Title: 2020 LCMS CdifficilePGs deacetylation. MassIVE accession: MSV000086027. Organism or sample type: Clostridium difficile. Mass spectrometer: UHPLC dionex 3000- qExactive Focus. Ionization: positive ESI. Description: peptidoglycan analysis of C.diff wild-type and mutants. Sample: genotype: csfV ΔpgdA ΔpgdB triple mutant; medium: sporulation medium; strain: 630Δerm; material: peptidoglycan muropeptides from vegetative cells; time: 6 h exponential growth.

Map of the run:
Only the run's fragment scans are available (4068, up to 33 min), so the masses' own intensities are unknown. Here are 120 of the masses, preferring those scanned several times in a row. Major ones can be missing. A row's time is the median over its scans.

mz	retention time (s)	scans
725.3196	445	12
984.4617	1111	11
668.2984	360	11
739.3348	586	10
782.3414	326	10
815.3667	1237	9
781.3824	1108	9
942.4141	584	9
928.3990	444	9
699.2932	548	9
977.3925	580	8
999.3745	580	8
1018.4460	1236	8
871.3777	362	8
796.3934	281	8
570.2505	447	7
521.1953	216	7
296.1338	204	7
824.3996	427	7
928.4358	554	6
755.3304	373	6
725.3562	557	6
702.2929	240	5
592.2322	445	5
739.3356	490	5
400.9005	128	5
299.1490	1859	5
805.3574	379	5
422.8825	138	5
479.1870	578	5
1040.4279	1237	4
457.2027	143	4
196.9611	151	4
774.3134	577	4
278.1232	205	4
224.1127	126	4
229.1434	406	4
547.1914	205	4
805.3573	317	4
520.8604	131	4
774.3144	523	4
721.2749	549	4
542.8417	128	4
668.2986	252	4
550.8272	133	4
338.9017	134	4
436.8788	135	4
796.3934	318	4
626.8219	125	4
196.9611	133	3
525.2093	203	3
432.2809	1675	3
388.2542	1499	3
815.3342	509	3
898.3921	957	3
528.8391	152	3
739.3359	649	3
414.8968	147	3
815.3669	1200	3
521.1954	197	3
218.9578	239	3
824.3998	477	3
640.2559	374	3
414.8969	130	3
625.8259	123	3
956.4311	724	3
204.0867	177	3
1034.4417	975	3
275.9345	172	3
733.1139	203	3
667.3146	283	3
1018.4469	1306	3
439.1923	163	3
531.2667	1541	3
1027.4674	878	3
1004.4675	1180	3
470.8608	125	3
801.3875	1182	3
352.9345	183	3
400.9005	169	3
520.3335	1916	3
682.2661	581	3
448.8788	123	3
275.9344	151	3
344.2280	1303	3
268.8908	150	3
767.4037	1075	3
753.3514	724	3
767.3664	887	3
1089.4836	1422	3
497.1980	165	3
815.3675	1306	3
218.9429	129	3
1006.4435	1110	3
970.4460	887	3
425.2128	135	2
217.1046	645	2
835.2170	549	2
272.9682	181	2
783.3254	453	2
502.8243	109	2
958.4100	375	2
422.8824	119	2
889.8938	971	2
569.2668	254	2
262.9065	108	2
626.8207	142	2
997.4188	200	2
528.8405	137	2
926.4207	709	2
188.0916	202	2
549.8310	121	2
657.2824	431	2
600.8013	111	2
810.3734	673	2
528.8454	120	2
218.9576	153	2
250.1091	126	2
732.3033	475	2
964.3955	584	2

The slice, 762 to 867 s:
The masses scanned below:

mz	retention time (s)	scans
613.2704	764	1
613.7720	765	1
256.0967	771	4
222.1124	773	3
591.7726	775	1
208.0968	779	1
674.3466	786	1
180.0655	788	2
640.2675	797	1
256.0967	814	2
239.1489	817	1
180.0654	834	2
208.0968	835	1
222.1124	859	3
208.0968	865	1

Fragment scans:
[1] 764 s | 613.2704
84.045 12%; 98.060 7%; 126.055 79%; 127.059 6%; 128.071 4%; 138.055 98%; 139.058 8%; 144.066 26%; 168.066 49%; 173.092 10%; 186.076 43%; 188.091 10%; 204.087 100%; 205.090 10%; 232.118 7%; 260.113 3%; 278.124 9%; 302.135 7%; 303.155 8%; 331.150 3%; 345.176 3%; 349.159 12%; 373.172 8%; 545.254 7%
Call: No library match. No confident formula. Small ions: 173.092 C7H13N2O3+, 168.066 C8H10NO3+, 144.066 C6H10NO3+, 138.055 C7H8NO2+, 126.055 C6H8NO2+, 98.060 C5H8NO+, 84.045 C4H6NO+.

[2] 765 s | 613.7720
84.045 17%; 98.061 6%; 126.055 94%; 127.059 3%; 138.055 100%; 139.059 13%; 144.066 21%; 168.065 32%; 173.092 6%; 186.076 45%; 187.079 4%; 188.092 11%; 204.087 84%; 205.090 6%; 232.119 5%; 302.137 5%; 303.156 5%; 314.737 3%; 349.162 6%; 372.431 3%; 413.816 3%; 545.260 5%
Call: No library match. No confident formula. Small ions: 173.092 C7H13N2O3+, 144.066 C6H10NO3+, 138.055 C7H8NO2+, 126.055 C6H8NO2+, 98.061 C5H8NO+, 84.045 C4H6NO+. Often a marker: 84.045 (glutamate or glutamine fragment); isomers are possible.

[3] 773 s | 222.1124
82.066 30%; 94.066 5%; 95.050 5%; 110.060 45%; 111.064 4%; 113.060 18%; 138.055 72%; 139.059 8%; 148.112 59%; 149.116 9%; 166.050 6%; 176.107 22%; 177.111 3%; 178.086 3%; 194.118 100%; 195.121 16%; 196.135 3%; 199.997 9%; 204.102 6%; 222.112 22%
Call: Ion C12H16NO3+, likely [M+H]+ of C12H15NO3; structure open.
Peak formulas, by exact mass:
82.066 C5H8N+ loss of C7H8O3
94.066 C6H8N+ loss of C6H8O3
95.050 C6H7O+ loss of C6H9NO2
110.060 C6H8NO+ loss of C6H8O2
113.060 C6H9O2+ loss of C6H7NO
138.055 C7H8NO2+ loss of C5H8O
148.112 C10H14N+ loss of C2H2O3
166.050 C8H8NO3+ loss of C4H8
176.107 C11H14NO+ loss of CH2O2
194.118 C11H16NO2+ loss of CO
204.102 C12H14NO2+ loss of H2O
222.112 precursor

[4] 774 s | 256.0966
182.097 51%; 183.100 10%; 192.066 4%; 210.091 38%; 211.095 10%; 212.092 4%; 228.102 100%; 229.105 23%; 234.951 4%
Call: Ion formula probably C15H14NO3+.
Peak formulas, by exact mass:
182.097 C13H12N+ loss of C2H2O3
192.066 C10H10NO3+ loss of C5H4
210.091 C14H12NO+ loss of CH2O2
228.102 C14H14NO2+ loss of CO

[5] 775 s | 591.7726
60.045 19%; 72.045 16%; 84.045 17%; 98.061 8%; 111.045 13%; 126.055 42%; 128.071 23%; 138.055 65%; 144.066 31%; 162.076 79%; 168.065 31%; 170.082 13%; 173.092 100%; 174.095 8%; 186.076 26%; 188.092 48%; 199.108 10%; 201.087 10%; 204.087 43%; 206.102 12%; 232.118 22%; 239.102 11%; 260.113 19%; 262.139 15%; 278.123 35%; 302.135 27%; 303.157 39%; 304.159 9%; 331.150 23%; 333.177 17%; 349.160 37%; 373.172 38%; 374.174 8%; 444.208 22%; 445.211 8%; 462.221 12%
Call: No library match. No confident formula. Small ions: 173.092 C7H13N2O3+, 170.082 C8H12NO3+, 168.065 C8H10NO3+, 162.076 C6H12NO4+, 144.066 C6H10NO3+, 138.055 C7H8NO2+, 128.071 C6H10NO2+, 126.055 C6H8NO2+, 111.045 C6H7O2+, 98.061 C5H8NO+, 84.045 C4H6NO+. Often a marker: 84.045 (glutamate or glutamine fragment); isomers are possible.

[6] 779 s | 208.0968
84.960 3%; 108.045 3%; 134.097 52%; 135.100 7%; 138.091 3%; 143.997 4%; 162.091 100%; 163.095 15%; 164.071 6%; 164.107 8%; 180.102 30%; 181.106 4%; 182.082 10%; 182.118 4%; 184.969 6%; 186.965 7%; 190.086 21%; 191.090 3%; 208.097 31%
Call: Ion C11H14NO3+, likely [M+H]+ of C11H13NO3; structure open.
Peak formulas, by exact mass:
134.097 C9H12N+ loss of C2H2O3
162.091 C10H12NO+ loss of CH2O2
164.071 C9H10NO2+ loss of C2H4O
164.107 C10H14NO+ loss of CO2
180.102 C10H14NO2+ loss of CO
182.082 C9H12NO3+ loss of C2H2
190.086 C11H12NO2+ loss of H2O
208.097 precursor

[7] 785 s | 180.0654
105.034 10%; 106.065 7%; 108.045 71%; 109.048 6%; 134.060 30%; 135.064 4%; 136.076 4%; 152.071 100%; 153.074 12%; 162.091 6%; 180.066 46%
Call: Ion C9H10NO3+, likely [M+H]+ of C9H9NO3; structure open.
Peak formulas, by exact mass:
105.034 C7H5O+ loss of C2H5NO2
106.065 C7H8N+ loss of C2H2O3
108.045 C6H6NO+ loss of C3H4O2
134.060 C8H8NO+ loss of CH2O2
152.071 C8H10NO2+ loss of CO
180.066 precursor

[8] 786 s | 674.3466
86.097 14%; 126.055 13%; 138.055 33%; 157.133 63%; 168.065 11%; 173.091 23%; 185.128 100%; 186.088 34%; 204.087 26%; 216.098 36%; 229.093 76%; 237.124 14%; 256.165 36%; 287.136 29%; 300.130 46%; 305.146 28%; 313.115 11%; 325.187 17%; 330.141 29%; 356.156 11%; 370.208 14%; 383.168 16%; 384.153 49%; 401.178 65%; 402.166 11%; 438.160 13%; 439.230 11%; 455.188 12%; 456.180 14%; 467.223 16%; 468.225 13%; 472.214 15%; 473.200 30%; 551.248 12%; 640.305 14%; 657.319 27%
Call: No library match. Ranked ion formulas (unconfirmed): C33H48N5O10+ 0.13; C34H44N9O6+ 0.09. Small ions: 168.065 C8H10NO3+, 157.133 C8H17N2O+, 138.055 C7H8NO2+, 126.055 C6H8NO2+, 86.097 C5H12N+.

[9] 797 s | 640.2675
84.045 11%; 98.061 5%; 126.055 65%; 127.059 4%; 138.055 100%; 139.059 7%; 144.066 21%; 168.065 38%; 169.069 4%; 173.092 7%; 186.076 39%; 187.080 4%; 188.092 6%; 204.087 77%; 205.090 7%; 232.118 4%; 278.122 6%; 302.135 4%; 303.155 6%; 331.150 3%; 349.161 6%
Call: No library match. No confident formula. Small ions: 173.092 C7H13N2O3+, 168.065 C8H10NO3+, 144.066 C6H10NO3+, 138.055 C7H8NO2+, 126.055 C6H8NO2+, 84.045 C4H6NO+.

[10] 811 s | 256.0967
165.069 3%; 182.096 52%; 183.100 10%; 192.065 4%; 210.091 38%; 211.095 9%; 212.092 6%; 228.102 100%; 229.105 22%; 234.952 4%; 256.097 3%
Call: Ion formula probably C15H14NO3+.
Peak formulas, by exact mass:
182.096 C13H12N+ loss of C2H2O3
192.065 C10H10NO3+ loss of C5H4
210.091 C14H12NO+ loss of CH2O2
228.102 C14H14NO2+ loss of CO
256.097 precursor

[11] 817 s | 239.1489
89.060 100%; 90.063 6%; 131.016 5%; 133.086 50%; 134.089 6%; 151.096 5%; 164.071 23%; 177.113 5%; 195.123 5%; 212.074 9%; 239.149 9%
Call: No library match. No confident formula. Small ions: 133.086 C6H13O3+, 89.060 C4H9O2+. Often a marker: 133.086 (polyethylene glycol unit), 89.060 (polyethylene glycol unit); isomers are possible.

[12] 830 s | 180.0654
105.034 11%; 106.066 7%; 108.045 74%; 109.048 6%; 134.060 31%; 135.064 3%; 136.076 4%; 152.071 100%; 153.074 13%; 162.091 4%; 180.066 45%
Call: Ion C9H10NO3+, likely [M+H]+ of C9H9NO3; structure open.
Peak formulas, by exact mass:
105.034 C7H5O+ loss of C2H5NO2
106.066 C7H8N+ loss of C2H2O3
108.045 C6H6NO+ loss of C3H4O2
134.060 C8H8NO+ loss of CH2O2
152.071 C8H10NO2+ loss of CO
180.066 precursor

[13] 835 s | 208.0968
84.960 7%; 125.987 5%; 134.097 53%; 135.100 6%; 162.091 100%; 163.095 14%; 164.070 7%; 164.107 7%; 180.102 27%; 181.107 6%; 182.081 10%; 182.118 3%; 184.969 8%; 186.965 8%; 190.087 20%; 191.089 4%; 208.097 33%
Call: Ion C11H14NO3+, likely [M+H]+ of C11H13NO3; structure open.
Peak formulas, by exact mass:
134.097 C9H12N+ loss of C2H2O3
162.091 C10H12NO+ loss of CH2O2
164.070 C9H10NO2+ loss of C2H4O
164.107 C10H14NO+ loss of CO2
180.102 C10H14NO2+ loss of CO
182.081 C9H12NO3+ loss of C2H2
190.087 C11H12NO2+ loss of H2O
208.097 precursor

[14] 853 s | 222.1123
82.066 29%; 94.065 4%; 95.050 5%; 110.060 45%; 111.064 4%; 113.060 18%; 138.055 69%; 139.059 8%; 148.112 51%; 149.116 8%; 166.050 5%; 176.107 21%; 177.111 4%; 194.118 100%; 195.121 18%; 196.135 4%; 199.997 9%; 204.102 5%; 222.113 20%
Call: Ion C12H16NO3+, likely [M+H]+ of C12H15NO3; structure open.
Peak formulas, by exact mass:
82.066 C5H8N+ loss of C7H8O3
94.065 C6H8N+ loss of C6H8O3
95.050 C6H7O+ loss of C6H9NO2
110.060 C6H8NO+ loss of C6H8O2
113.060 C6H9O2+ loss of C6H7NO
138.055 C7H8NO2+ loss of C5H8O
148.112 C10H14N+ loss of C2H2O3
166.050 C8H8NO3+ loss of C4H8
176.107 C11H14NO+ loss of CH2O2
194.118 C11H16NO2+ loss of CO
204.102 C12H14NO2+ loss of H2O
222.113 precursor

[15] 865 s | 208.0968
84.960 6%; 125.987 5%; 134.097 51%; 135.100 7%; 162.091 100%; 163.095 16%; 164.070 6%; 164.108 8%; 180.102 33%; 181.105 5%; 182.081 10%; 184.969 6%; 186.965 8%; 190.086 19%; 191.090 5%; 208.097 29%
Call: Ion C11H14NO3+, likely [M+H]+ of C11H13NO3; structure open.
Peak formulas, by exact mass:
134.097 C9H12N+ loss of C2H2O3
162.091 C10H12NO+ loss of CH2O2
164.070 C9H10NO2+ loss of C2H4O
164.108 C10H14NO+ loss of CO2
180.102 C10H14NO2+ loss of CO
182.081 C9H12NO3+ loss of C2H2
190.086 C11H12NO2+ loss of H2O
208.097 precursor

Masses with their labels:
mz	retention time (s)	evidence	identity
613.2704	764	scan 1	unlabelled
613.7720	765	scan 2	unlabelled
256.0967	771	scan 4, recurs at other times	tentatively C15H14NO3+ (perhaps background, or a peak's tail)
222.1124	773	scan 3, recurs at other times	probably C12H15NO3 [M+H]+ (perhaps background, or a peak's tail)
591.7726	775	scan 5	unlabelled
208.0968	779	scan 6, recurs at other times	probably C11H13NO3 [M+H]+ (perhaps background, or a peak's tail)
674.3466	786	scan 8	unlabelled
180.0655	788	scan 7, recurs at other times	probably C9H9NO3 [M+H]+ (perhaps background, or a peak's tail)
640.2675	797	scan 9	unlabelled
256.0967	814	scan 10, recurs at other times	tentatively C15H14NO3+ (perhaps background, or a peak's tail)
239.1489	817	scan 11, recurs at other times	unlabelled (perhaps background, or a peak's tail)
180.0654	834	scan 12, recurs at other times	probably C9H9NO3 [M+H]+ (perhaps background, or a peak's tail)
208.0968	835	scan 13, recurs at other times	probably C11H13NO3 [M+H]+ (perhaps background, or a peak's tail)
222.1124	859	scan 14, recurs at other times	probably C12H15NO3 [M+H]+ (perhaps background, or a peak's tail)
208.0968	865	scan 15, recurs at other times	probably C11H13NO3 [M+H]+ (perhaps background, or a peak's tail)